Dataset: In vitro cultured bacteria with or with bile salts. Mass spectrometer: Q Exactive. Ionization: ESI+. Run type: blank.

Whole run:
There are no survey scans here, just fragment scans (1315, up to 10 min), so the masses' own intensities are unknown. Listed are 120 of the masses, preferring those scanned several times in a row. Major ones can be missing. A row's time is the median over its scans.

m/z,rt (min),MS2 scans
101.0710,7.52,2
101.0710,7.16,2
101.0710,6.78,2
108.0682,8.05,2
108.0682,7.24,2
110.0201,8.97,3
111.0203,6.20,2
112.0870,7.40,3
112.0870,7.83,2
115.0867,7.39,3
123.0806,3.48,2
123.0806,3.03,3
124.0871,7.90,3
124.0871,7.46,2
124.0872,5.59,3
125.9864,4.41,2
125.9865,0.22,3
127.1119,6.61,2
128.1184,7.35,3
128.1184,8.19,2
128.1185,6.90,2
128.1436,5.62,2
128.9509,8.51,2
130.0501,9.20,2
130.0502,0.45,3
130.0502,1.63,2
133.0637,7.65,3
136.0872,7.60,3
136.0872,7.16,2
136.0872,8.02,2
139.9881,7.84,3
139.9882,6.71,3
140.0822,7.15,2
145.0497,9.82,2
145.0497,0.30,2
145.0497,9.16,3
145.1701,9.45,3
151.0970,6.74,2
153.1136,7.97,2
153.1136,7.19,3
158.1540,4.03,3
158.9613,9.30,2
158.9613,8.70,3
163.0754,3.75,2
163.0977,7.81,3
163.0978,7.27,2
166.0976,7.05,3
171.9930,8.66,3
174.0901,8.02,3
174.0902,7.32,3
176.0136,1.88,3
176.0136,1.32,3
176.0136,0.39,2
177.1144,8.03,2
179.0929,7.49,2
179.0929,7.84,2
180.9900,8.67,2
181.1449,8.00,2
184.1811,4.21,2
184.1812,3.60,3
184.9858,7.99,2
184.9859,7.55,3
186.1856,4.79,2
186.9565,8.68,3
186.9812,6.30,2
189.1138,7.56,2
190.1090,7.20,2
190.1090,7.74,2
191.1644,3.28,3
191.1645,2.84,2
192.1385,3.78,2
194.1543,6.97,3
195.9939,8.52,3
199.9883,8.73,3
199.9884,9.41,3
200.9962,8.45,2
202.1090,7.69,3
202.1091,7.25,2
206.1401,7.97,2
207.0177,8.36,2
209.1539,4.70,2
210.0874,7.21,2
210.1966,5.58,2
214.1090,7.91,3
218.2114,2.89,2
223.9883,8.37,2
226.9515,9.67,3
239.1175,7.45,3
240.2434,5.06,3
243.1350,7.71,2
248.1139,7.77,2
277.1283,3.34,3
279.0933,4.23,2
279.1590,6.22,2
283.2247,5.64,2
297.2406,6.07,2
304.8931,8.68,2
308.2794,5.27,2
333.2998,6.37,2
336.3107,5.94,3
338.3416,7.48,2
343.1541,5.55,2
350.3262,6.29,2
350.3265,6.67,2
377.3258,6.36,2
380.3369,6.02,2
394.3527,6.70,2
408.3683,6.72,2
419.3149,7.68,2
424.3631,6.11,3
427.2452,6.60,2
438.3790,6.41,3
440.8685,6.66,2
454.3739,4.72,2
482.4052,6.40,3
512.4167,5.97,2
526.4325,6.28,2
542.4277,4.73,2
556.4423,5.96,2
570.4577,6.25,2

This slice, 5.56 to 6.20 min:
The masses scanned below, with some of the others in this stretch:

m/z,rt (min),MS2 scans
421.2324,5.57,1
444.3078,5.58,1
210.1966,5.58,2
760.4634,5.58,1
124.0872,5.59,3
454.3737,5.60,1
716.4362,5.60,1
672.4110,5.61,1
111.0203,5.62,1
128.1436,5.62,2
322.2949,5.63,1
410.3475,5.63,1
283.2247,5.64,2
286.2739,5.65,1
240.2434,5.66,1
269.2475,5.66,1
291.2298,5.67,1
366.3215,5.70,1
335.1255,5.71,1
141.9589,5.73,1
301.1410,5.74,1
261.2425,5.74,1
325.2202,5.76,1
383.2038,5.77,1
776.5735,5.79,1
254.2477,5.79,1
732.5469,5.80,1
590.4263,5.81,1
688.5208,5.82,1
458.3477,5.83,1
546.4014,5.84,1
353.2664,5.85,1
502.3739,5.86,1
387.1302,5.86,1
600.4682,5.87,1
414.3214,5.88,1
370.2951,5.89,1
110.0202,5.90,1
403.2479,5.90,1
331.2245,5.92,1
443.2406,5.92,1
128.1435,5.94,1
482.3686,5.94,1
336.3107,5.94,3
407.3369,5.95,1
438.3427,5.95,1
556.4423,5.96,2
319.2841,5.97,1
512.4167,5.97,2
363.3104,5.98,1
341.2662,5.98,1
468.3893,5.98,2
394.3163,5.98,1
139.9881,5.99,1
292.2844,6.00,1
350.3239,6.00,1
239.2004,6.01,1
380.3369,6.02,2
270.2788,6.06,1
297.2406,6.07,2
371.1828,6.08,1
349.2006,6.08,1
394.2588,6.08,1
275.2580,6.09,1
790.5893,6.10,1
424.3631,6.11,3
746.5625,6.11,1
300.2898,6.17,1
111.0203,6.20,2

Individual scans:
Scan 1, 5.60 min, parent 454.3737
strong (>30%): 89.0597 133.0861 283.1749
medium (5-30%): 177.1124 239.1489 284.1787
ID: Ion C23H52NO7+, likely [M+NH4]+ of C23H48O7; structure open. (p = 0.97).
Peak assignments:
- m/z 89.0597 C4H9O2+
- m/z 133.0861 C6H13O3+
- m/z 177.1124 C8H17O4+
- m/z 239.1489 C10H23O6+
- m/z 283.1749 C12H27O7+
Chance of each structure for C23H48O7 [M+NH4]+:
- 13% CCCCCCCCCCCOCCOCCOCCOCCOCCOCCO
- 11% CCCCCCCCCC(C)OCCOCCOCCOCCOCCOCCO (in silico)
- 3% CCCCCCC(CCCC)OCCOCCOCCOCCOCCOCCO
- 3% CCCCCCCCC(CC)OCCOCCOCCOCCOCCOCCO (in silico)
- 70% other

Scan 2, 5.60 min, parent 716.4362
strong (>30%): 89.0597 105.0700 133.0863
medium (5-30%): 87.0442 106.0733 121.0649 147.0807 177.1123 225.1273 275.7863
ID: Best ion formula, uncertain: C40H62NO10+. (p = 0.57).
Peak assignments:
- m/z 87.0442 C4H7O2+
- m/z 105.0700 C8H9+
- m/z 121.0649 C8H9O+
- m/z 147.0807 C10H11O+
- m/z 225.1273 C16H17O+

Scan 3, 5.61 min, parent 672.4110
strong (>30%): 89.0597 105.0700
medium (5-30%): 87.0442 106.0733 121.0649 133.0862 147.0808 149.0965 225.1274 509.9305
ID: Low-mass fragments fit 149.0965 C10H13O+, 133.0862 C6H13O3+, 121.0649 C8H9O+, 105.0700 C8H9+, 89.0597 C4H9O2+, 87.0442 C4H7O2+. Commonly read as 133.0862 (polyethylene glycol unit), 89.0597 (polyethylene glycol unit), though other structures fit.

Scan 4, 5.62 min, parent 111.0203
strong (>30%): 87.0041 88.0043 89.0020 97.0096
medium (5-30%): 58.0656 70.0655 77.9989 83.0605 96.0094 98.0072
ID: No confident match or formula.

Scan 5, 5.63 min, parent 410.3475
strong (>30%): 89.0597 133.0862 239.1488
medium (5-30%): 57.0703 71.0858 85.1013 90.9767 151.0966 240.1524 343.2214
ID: Ion C21H48NO6+, likely [M+NH4]+ of C21H44O6; structure open. (p = 0.97).
Peak assignments:
- m/z 57.0703 C4H9+
- m/z 71.0858 C5H11+
- m/z 85.1013 C6H13+
- m/z 151.0966 C6H15O4+
- m/z 239.1488 C10H23O6+
Chance of each structure for C21H44O6 [M+NH4]+:
- 43% 2-[2-[2-[2-(2-undecoxyethoxy)ethoxy]ethoxy]ethoxy]ethanol, CCCCCCCCCCCOCCOCCOCCOCCOCCO
- 19% CCCCCCCCCC(C)OCCOCCOCCOCCOCCO
- 6% CCCCCCCCC(CC)OCCOCCOCCOCCOCCO
- 32% other

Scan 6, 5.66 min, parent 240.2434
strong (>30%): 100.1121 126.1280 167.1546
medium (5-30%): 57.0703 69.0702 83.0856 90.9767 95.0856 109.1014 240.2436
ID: Ion C14H30N3+, likely [M+H]+ of C14H29N3; structure open. (p = 0.78).
Peak assignments:
- m/z 57.0703 C4H9+
- m/z 69.0702 C5H9+
- m/z 83.0856 C6H11+
- m/z 95.0856 C7H11+
- m/z 100.1121 C6H14N+
- m/z 109.1014 C8H13+
- m/z 126.1280 C8H16N+
- m/z 167.1546 C10H19N2+ loss of C4H11N
- m/z 240.2436 C14H30N3+ precursor

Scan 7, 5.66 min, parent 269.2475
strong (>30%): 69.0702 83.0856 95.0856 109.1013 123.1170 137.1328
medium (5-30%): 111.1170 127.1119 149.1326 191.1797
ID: Ion formula C17H33O2+; adduct and structure open. (p = 1.00).
Peak assignments:
- m/z 69.0702 C5H9+
- m/z 83.0856 C6H11+
- m/z 95.0856 C7H11+
- m/z 109.1013 C8H13+
- m/z 111.1170 C8H15+
- m/z 123.1170 C9H15+
- m/z 127.1119 C8H15O+
- m/z 137.1328 C10H17+
- m/z 191.1797 C14H23+

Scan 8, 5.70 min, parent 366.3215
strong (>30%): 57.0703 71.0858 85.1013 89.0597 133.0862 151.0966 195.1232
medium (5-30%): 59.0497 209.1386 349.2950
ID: Ion C19H44NO5+, likely [M+NH4]+ of C19H40O5; structure open. (p = 0.96).
Peak assignments:
- m/z 57.0703 C4H9+
- m/z 59.0497 C3H7O+
- m/z 71.0858 C5H11+
- m/z 85.1013 C6H13+
- m/z 151.0966 C6H15O4+
- m/z 195.1232 C8H19O5+
- m/z 209.1386 C9H21O5+
- m/z 349.2950 C19H41O5+ loss of NH3

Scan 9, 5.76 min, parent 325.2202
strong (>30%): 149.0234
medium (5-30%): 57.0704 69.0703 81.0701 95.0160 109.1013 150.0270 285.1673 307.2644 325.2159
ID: Low-mass fragments fit 109.1013 C8H13+, 81.0701 C6H9+, 69.0703 C5H9+, 57.0704 C4H9+.

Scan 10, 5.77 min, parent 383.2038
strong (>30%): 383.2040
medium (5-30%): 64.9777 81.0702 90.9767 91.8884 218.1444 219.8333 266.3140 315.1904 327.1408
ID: Best ion formula, uncertain: C18H32NaO7+.

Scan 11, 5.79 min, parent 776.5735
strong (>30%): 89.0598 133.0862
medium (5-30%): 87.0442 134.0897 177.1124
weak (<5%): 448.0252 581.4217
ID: Best ion formula, uncertain: C38H82NO14+. The call may need more than this one scan. (p = 0.73).
Peak assignments:
- m/z 87.0442 C4H7O2+
- m/z 89.0598 C4H9O2+
- m/z 133.0862 C6H13O3+
- m/z 177.1124 C8H17O4+
Chance of each structure for C38H78O14 [M+NH4]+:
- 23% CCCCCCCCCCCCOCCOCCOCCOCCOCCOCCOCCOCCOCCOCCOCCOCCOCCO
- 77% other

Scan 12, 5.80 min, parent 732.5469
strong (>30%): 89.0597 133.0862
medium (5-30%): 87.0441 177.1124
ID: Tentatively CCCCCCCCCCCCOCCOCCOCCOCCOCCOCCOCCOCCOCCOCCOCCOCCO or a related isomer (C36H74O13, [M+NH4]+). (p = 0.58).
Peak assignments:
- m/z 87.0441 C4H7O2+
- m/z 89.0597 C4H9O2+
- m/z 133.0862 C6H13O3+
- m/z 177.1124 C8H17O4+

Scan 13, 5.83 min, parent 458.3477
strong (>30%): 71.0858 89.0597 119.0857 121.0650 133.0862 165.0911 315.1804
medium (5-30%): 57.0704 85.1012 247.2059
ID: Tentatively CCCCCCCCCc1ccc(OCCOCCOCCOCCOCCO)cc1 or a related isomer (C25H44O6, [M+NH4]+). (p = 0.51). Likely class: Benzene and substituted derivatives.
Peak assignments:
- m/z 57.0704 C4H9+
- m/z 71.0858 C5H11+
- m/z 85.1012 C6H13+
- m/z 119.0857 C9H11+
- m/z 121.0650 C8H9O+
- m/z 165.0911 C10H13O2+
- m/z 247.2059 C17H27O+
- m/z 315.1804 C16H27O6+
Chance of each structure for C25H44O6 [M+NH4]+:
- 17% CCCCCCCCCc1ccc(OCCOCCOCCOCCOCCO)cc1
- 13% CCCCCCC(C)(C)c1ccc(OCCOCCOCCOCCOCCO)cc1
- 70% other

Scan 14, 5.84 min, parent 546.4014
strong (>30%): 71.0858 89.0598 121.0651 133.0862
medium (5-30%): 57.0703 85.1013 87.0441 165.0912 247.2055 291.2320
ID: Ion C29H56NO8+, likely [M+NH4]+ of C29H52O8; structure open. (p = 0.97). Likely class: Phenol ethers.
Peak assignments:
- m/z 57.0703 C4H9+
- m/z 71.0858 C5H11+
- m/z 85.1013 C6H13+
- m/z 87.0441 C4H7O2+
- m/z 121.0651 C8H9O+
- m/z 165.0912 C10H13O2+
- m/z 247.2055 C17H27O+
- m/z 291.2320 C19H31O2+
Chance of each structure for C29H52O8 [M+NH4]+:
- 49% CCCCCCCCCc1ccc(OCCOCCOCCOCCOCCOCCOCCO)cc1
- 6% CCCCCCC(C)(C)c1ccc(OCCOCCOCCOCCOCCOCCOCCO)cc1
- 5% CCC(C)CCC(CC)c1ccc(OCCOCCOCCOCCOCCOCCOCCO)cc1
- 3% CC(C)CCCCCCc1ccc(OCCOCCOCCOCCOCCOCCOCCO)cc1
- 37% other

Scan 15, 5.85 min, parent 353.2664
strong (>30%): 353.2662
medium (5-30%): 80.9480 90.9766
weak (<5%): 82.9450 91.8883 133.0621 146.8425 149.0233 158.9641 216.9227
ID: Unknown.

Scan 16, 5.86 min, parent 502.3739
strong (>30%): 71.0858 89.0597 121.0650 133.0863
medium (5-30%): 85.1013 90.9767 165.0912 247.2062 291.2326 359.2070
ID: Ion C27H52NO7+, likely [M+NH4]+ of C27H48O7; structure open. (p = 0.94).
Peak assignments:
- m/z 71.0858 C5H11+
- m/z 85.1013 C6H13+
- m/z 121.0650 C8H9O+
- m/z 165.0912 C10H13O2+
- m/z 247.2062 C17H27O+
- m/z 359.2070 C18H31O7+
Chance of each structure for C27H48O7 [M+NH4]+:
- 21% CCCCCCC(C)(C)c1ccc(OCCOCCOCCOCCOCCOCCO)cc1
- 14% CCCCCCCCCc1ccc(OCCOCCOCCOCCOCCOCCO)cc1
- 65% other

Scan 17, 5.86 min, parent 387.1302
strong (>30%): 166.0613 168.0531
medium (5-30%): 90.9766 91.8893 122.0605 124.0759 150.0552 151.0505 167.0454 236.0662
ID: Tentatively COc1ccc(N=NC(C(C)=O)C(=O)Nc2ccccc2OC)c([N+](=O)[O-])c1 or a related isomer (C18H18N4O6, [M+H]+). (p = 0.52).
Peak assignments:
- m/z 122.0605 C7H8NO+
- m/z 124.0759 C7H10NO+
- m/z 150.0552 C8H8NO2+
- m/z 151.0505 C7H7N2O2+
- m/z 166.0613 C7H8N3O2+
- m/z 167.0454 C7H7N2O3+
- m/z 168.0531 C7H8N2O3+•
- m/z 236.0662 C10H10N3O4+
Chance of each structure for C18H18N4O6 [M+H]+:
- 33% COc1ccc(N=NC(C(C)=O)C(=O)Nc2ccccc2OC)c([N+](=O)[O-])c1
- 23% COc1cc([N+](=O)[O-])ccc1N=NC(C(C)=O)C(=O)Nc1ccccc1OC
- 44% other

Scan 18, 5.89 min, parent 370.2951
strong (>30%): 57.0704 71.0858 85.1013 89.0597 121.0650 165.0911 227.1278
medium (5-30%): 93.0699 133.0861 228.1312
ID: Ion C21H40NO4+, likely [M+NH4]+ of C21H36O4; structure open. (p = 0.98).
Peak assignments:
- m/z 57.0704 C4H9+
- m/z 71.0858 C5H11+
- m/z 85.1013 C6H13+
- m/z 93.0699 C7H9+
- m/z 121.0650 C8H9O+
- m/z 165.0911 C10H13O2+
- m/z 227.1278 C12H19O4+

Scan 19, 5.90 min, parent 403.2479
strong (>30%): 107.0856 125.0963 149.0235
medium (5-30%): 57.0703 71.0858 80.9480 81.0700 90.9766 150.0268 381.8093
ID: Ion C24H35O5+, likely [M+H]+ of C24H34O5; structure open. (p = 0.85).
Peak assignments:
- m/z 57.0703 C4H9+
- m/z 71.0858 C5H11+
- m/z 81.0700 C6H9+
- m/z 107.0856 C8H11+
- m/z 125.0963 C8H13O+
- m/z 149.0235 C8H5O3+

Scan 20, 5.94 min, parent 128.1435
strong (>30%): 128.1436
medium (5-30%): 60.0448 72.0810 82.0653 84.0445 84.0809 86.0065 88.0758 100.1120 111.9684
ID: Best ion formula, uncertain: C8H18N+.

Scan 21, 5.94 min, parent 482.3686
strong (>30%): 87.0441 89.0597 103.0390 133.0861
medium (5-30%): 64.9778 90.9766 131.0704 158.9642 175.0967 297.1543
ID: Ion C24H52NO8+, likely [M+NH4]+ of C24H48O8; structure open. (p = 0.94).
Peak assignments:
- m/z 87.0441 C4H7O2+
- m/z 89.0597 C4H9O2+
- m/z 103.0390 C4H7O3+
- m/z 131.0704 C6H11O3+
- m/z 133.0861 C6H13O3+
- m/z 175.0967 C8H15O4+
- m/z 297.1543 C12H25O8+

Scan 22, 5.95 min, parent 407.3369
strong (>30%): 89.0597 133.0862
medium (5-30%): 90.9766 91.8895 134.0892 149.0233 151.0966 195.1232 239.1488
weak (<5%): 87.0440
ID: Formula C22H46O6, ion [M+H]+. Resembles Laureth-5 (C(CCCCCCCCCC)COCCOCCOCCOCCOCCO) but not peak for peak; possibly an isomer. Chain, branch and double-bond positions are not determined.
Peak assignments:
- m/z 151.0966 C6H15O4+
- m/z 195.1232 C8H19O5+
- m/z 239.1488 C10H23O6+

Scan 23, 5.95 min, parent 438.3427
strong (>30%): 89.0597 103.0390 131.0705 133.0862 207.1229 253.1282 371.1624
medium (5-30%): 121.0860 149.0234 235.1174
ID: Ion C22H48NO7+, likely [M+NH4]+ of C22H44O7; structure open. (p = 0.95).
Peak assignments:
- m/z 89.0597 C4H9O2+
- m/z 103.0390 C4H7O3+
- m/z 121.0860 C5H13O3+
- m/z 131.0705 C6H11O3+
- m/z 133.0862 C6H13O3+
- m/z 207.1229 C9H19O5+
- m/z 235.1174 C10H19O6+
- m/z 253.1282 C10H21O7+

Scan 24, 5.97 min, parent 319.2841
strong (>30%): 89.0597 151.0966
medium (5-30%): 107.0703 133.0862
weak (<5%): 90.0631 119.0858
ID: C18H38O4, seen as [M+H]+. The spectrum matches Triethylene Glycol Monododecyl Ether, CCCCCCCCCCCCOCCOCCOCCO (MSI level 2). Chain, branch and double-bond positions are not determined.
Peak assignments:
- m/z 107.0703 C4H11O3+
- m/z 151.0966 C6H15O4+

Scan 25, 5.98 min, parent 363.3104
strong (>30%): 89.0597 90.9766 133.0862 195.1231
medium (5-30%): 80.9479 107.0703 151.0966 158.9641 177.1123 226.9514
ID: Level 3: related to the [M+H]+ ion of Triethylene Glycol Monododecyl Ether, CCCCCCCCCCCCOCCOCCOCCO, with +C2H4O (+44.0262 Da). 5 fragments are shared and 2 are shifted. So [M+H]+ of C20H42O5. The scaffold is a hypothesis.
Peak assignments:
- m/z 107.0703 C4H11O3+
- m/z 151.0966 C6H15O4+
- m/z 195.1231 C8H19O5+

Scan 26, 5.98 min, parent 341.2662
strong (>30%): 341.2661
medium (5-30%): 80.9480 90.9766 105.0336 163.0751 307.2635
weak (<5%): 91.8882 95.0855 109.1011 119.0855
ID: Comes out with scan 24, and together they fit one molecule, C18H38O4, as [M+H]+ there and [M+Na]+ here. That would make the ion C18H38NaO4+.

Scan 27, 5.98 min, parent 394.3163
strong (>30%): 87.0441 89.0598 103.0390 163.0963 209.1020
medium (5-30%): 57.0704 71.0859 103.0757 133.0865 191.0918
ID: Ion C20H44NO6+, likely [M+NH4]+ of C20H40O6; structure open. (p = 0.97).
Peak assignments:
- m/z 57.0704 C4H9+
- m/z 71.0859 C5H11+
- m/z 87.0441 C4H7O2+
- m/z 89.0598 C4H9O2+
- m/z 103.0390 C4H7O3+
- m/z 103.0757 C5H11O2+
- m/z 133.0865 C6H13O3+
- m/z 163.0963 C7H15O4+
- m/z 191.0918 C8H15O5+
- m/z 209.1020 C8H17O6+
Chance of each structure for C20H40O6 [M+NH4]+:
- 10% CCCCCCCCCCCCOC(=O)COCCOCCOCCO (in silico)
- 4% 2-[2-[2-(2-dodecoxyethoxy)ethoxy]ethoxy]acetic acid, CCCCCCCCCCCCOCCOCCOCCOCC(=O)O
- 86% other

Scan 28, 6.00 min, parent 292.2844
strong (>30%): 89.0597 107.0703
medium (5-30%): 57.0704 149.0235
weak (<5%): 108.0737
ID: Tentatively 2-(2-dodecoxyethoxy)ethanol, CCCCCCCCCCCCOCCOCCO or a related isomer (C16H34O3, [M+NH4]+). (p = 0.60).
Peak assignments:
- m/z 57.0704 C4H9+
- m/z 107.0703 C4H11O3+

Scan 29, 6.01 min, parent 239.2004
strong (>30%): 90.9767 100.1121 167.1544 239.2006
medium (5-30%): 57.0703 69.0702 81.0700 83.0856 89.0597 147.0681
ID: Best ion formula, uncertain: C15H27O2+. The call may need more than this one scan. Much of the strong signal is not assigned to this ion.

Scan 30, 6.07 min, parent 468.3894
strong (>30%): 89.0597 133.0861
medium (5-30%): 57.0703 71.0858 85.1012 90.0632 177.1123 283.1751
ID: Tentatively Hexaethylene glycol monododecyl ether, CCCCCCCCCCCCOCCOCCOCCOCCOCCOCCO or a related isomer (C24H50O7, [M+NH4]+). (p = 0.56).
Peak assignments:
- m/z 57.0703 C4H9+
- m/z 71.0858 C5H11+
- m/z 85.1012 C6H13+
- m/z 283.1751 C12H27O7+

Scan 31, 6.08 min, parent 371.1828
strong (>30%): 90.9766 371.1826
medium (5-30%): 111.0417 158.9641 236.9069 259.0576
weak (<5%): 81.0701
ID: Ion formula C20H28NaO5+; adduct and structure open. This ion alone may not settle the call. Much of the strong signal is not assigned to this ion.

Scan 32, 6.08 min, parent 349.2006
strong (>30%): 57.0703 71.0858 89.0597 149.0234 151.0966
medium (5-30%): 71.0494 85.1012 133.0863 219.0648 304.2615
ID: Ion C20H29O5+, likely [M+H]+ of C20H28O5; structure open. (p = 0.98). Likely class: Benzene and substituted derivatives.
Peak assignments:
- m/z 57.0703 C4H9+
- m/z 71.0494 C4H7O+
- m/z 71.0858 C5H11+
- m/z 85.1012 C6H13+
- m/z 149.0234 C8H5O3+
- m/z 151.0966 C6H15O4+
- m/z 219.0648 C12H11O4+

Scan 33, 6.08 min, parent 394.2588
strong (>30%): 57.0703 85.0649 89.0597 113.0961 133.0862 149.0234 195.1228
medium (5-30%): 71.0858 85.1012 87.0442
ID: Ion C22H36NO5+, likely [M+NH4]+ of C22H32O5; structure open. (p = 0.81).
Peak assignments:
- m/z 57.0703 C4H9+
- m/z 71.0858 C5H11+
- m/z 85.0649 C5H9O+
- m/z 85.1012 C6H13+
- m/z 87.0442 C4H7O2+
- m/z 113.0961 C7H13O+
- m/z 149.0234 C8H5O3+
- m/z 195.1228 C8H19O5+

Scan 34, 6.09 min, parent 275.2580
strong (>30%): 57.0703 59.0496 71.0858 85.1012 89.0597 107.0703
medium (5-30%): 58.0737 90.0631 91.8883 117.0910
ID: Ion C16H35O3+, likely [M+H]+ of C16H34O3; structure open. (p = 0.97). Likely class: Organooxygen compounds.
Peak assignments:
- m/z 57.0703 C4H9+
- m/z 59.0496 C3H7O+
- m/z 71.0858 C5H11+
- m/z 85.1012 C6H13+
- m/z 107.0703 C4H11O3+
- m/z 117.0910 C6H13O2+
Chance of each structure for C16H34O3 [M+H]+:
- 36% 1-(1-decoxypropan-2-yloxy)propan-2-ol, CCCCCCCCCCOCC(C)OCC(C)O
- 8% 2-(2-dodecoxyethoxy)ethanol, CCCCCCCCCCCCOCCOCCO
- 4% 2-(2-decoxypropoxy)propan-1-ol, CCCCCCCCCCOC(C)COC(C)CO
- 52% other

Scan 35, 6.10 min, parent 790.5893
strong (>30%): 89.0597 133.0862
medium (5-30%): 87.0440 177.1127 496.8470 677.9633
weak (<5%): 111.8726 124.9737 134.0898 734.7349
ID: Best ion formula, uncertain: C39H84NO14+. The call may need more than this one scan. (p = 0.70).
Peak assignments:
- m/z 87.0440 C4H7O2+
- m/z 89.0597 C4H9O2+
- m/z 133.0862 C6H13O3+
- m/z 177.1127 C8H17O4+
Chance of each structure for C39H80O14 [M+NH4]+:
- 17% CCCCCCCCCCCCCOCCOCCOCCOCCOCCOCCOCCOCCOCCOCCOCCOCCOCCO
- 3% CC(C)CCCCCCCCCCOCCOCCOCCOCCOCCOCCOCCOCCOCCOCCOCCOCCOCCO
- 80% other

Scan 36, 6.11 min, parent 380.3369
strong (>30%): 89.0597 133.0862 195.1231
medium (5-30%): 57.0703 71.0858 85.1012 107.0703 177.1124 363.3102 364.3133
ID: Appears at about the same time as scan 25, and together they fit one molecule, C20H42O5, as [M+H]+ there and [M+NH4]+ here. [M+NH4]+ of C20H42O5; probably 3,6,9,12-Tetraoxatetracosan-1-ol, CCCCCCCCCCCCOCCOCCOCCOCCO or a near isomer. (p = 0.80).
Peak assignments:
- m/z 57.0703 C4H9+
- m/z 71.0858 C5H11+
- m/z 85.1012 C6H13+
- m/z 107.0703 C4H11O3+
- m/z 195.1231 C8H19O5+
- m/z 363.3102 C20H43O5+ loss of NH3

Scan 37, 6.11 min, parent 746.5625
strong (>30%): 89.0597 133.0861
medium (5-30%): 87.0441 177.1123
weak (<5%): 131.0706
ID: Ion C37H80NO13+, likely [M+NH4]+ of C37H76O13; structure open. (p = 0.88).
Peak assignments:
- m/z 87.0441 C4H7O2+
- m/z 89.0597 C4H9O2+
- m/z 131.0706 C6H11O3+
- m/z 133.0861 C6H13O3+
- m/z 177.1123 C8H17O4+
Chance of each structure for C37H76O13 [M+NH4]+:
- 46% CCCCCCCCCCCCCOCCOCCOCCOCCOCCOCCOCCOCCOCCOCCOCCOCCO
- 4% CC(C)CCCCCCCCCCOCCOCCOCCOCCOCCOCCOCCOCCOCCOCCOCCOCCO
- 50% other

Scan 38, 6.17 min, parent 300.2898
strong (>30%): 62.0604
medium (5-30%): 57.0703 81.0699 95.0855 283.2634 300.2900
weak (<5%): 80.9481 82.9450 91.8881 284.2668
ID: C18H37NO2, seen as [M+H]+. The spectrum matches Palmitoylethanolamide, CCCCCCCCCCCCCCCC(=O)NCCO (MSI level 2). Chain, branch and double-bond positions are not determined.
Peak assignments:
- m/z 57.0703 C4H9+
- m/z 62.0604 C2H8NO+
- m/z 81.0699 C6H9+
- m/z 95.0855 C7H11+
- m/z 283.2634 C18H35O2+ loss of NH3
- m/z 300.2900 C18H38NO2+ precursor

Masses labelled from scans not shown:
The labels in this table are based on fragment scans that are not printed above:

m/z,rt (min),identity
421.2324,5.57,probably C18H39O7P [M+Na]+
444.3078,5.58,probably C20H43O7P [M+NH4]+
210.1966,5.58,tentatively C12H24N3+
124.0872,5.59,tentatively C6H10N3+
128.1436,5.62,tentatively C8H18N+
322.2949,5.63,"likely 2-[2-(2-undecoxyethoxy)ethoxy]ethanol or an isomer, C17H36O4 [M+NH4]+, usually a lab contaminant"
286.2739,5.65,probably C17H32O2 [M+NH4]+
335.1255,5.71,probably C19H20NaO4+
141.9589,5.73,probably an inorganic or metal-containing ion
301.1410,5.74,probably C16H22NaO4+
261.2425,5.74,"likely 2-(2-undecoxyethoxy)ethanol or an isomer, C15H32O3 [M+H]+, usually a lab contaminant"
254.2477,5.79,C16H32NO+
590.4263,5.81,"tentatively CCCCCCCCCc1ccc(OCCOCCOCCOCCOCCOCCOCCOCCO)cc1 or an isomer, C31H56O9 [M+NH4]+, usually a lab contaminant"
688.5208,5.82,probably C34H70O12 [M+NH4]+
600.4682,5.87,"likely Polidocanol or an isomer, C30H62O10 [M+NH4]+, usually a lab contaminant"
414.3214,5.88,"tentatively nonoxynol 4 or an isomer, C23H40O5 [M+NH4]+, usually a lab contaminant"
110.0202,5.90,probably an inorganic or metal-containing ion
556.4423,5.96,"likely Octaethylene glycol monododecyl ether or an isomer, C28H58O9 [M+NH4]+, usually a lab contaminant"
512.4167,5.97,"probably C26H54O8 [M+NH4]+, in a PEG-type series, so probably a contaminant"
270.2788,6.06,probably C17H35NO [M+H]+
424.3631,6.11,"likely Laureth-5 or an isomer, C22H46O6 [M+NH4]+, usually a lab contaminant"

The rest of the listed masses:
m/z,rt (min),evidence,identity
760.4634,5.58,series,"probably a PEG-type polymer or detergent, one of a series 44.026 Da apart in neutral mass"
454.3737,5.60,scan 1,"probably C23H48O7 [M+NH4]+, in a PEG-type series, so probably a contaminant"
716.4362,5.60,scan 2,"tentatively C40H62NO10+, in a PEG-type series, so probably a contaminant"
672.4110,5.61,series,"probably a PEG-type polymer or detergent, one of a series 44.026 Da apart in neutral mass"
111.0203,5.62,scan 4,unlabelled
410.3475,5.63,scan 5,"probably C21H44O6 [M+NH4]+, in a PEG-type series, so probably a contaminant"
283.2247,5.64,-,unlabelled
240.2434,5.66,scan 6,probably C14H29N3 [M+H]+
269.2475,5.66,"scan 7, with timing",probably [M+H]+ of the molecule that gives 286.2739 (C17H32O2)
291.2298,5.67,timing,probably [M+Na]+ of the molecule that gives 286.2739 (C17H32O2)
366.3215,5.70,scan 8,"probably C19H40O5 [M+NH4]+, in a PEG-type series, so probably a contaminant"
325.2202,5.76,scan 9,unlabelled
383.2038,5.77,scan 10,tentatively C18H32NaO7+
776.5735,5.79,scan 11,tentatively C38H82NO14+
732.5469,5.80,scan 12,"tentatively CCCCCCCCCCCCOCCOCCOCCOCCOCCOCCOCCOCCOCCOCCOCCOCCO or an isomer, C36H74O13 [M+NH4]+, usually a lab contaminant"
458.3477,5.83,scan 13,"tentatively CCCCCCCCCc1ccc(OCCOCCOCCOCCOCCO)cc1 or an isomer, C25H44O6 [M+NH4]+, usually a lab contaminant"
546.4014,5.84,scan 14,"probably C29H52O8 [M+NH4]+, in a PEG-type series, so probably a contaminant"
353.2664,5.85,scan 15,unlabelled
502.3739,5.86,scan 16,"probably C27H48O7 [M+NH4]+, in a PEG-type series, so probably a contaminant"
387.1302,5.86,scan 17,"tentatively COc1ccc(N=NC(C(C)=O)C(=O)Nc2ccccc2OC)c([N+](=O)[O-])c1 or an isomer, C18H18N4O6 [M+H]+, usually a lab contaminant"
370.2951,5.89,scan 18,"probably C21H36O4 [M+NH4]+, in a PEG-type series, so probably a contaminant"
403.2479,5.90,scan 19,probably C24H34O5 [M+H]+
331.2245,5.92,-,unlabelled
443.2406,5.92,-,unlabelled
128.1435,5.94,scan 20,tentatively C8H18N+
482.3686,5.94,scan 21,probably C24H48O8 [M+NH4]+
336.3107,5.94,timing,"probably [M+NH4]+ of the molecule that gives 319.2841 (putatively Triethylene Glycol Monododecyl Ether or an isomer), usually a lab contaminant"
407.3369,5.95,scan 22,"tentatively Laureth-5 or an isomer, C22H46O6 [M+H]+, usually a lab contaminant"
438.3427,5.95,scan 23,probably C22H44O7 [M+NH4]+
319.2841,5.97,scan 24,"putatively Triethylene Glycol Monododecyl Ether or an isomer, C18H38O4 [M+H]+, usually a lab contaminant"
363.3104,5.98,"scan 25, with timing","probably [M+H]+ of the molecule that gives 380.3369 (likely 3,6,9,12-Tetraoxatetracosan-1-ol or an isomer), usually a lab contaminant"
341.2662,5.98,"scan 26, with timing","probably [M+Na]+ of the molecule that gives 319.2841 (putatively Triethylene Glycol Monododecyl Ether or an isomer), usually a lab contaminant"
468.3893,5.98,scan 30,"tentatively Hexaethylene glycol monododecyl ether or an isomer, C24H50O7 [M+NH4]+, usually a lab contaminant"
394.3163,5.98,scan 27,probably C20H40O6 [M+NH4]+
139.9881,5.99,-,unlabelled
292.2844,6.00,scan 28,"tentatively 2-(2-dodecoxyethoxy)ethanol or an isomer, C16H34O3 [M+NH4]+, usually a lab contaminant"
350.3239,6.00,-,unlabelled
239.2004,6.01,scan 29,tentatively C15H27O2+ (the spectrum may be mixed)
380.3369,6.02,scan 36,"likely 3,6,9,12-Tetraoxatetracosan-1-ol or an isomer, C20H42O5 [M+NH4]+, usually a lab contaminant"
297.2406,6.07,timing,"probably [M+Na]+ of the molecule that gives 292.2844 (tentatively 2-(2-dodecoxyethoxy)ethanol or an isomer), usually a lab contaminant"
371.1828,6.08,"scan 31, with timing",probably [M+Na]+ of the molecule that gives 349.2006 (C20H28O5)
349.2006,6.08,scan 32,probably C20H28O5 [M+H]+
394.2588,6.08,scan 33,probably C22H32O5 [M+NH4]+
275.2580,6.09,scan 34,probably C16H34O3 [M+H]+
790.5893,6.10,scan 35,tentatively C39H84NO14+
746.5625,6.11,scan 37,probably C37H76O13 [M+NH4]+
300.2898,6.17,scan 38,"putatively Palmitoylethanolamide or an isomer, C18H37NO2 [M+H]+"
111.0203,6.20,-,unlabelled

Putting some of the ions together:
- At 5.65 min, 3 masses probably come from one molecule, C17H32O2: 286.2739 [M+NH4]+, 269.2475 [M+H]+ and 291.2298 [M+Na]+.
- At 5.97 min, 3 masses probably come from one molecule, putatively Triethylene Glycol Monododecyl Ether or an isomer (C18H38O4), usually a lab contaminant: 319.2841 [M+H]+, 341.2662 [M+Na]+ and 336.3107 [M+NH4]+.
- At 6.00 min, 2 masses probably come from one molecule, tentatively 2-(2-dodecoxyethoxy)ethanol or an isomer (C16H34O3), usually a lab contaminant: 292.2844 [M+NH4]+ and 297.2406 [M+Na]+.
- At 6.02 min, 2 masses probably come from one molecule, likely 3,6,9,12-Tetraoxatetracosan-1-ol or an isomer (C20H42O5), usually a lab contaminant: 380.3369 [M+NH4]+ and 363.3104 [M+H]+.
- At 6.08 min, 2 masses probably come from one molecule, C20H28O5: 349.2006 [M+H]+ and 371.1828 [M+Na]+.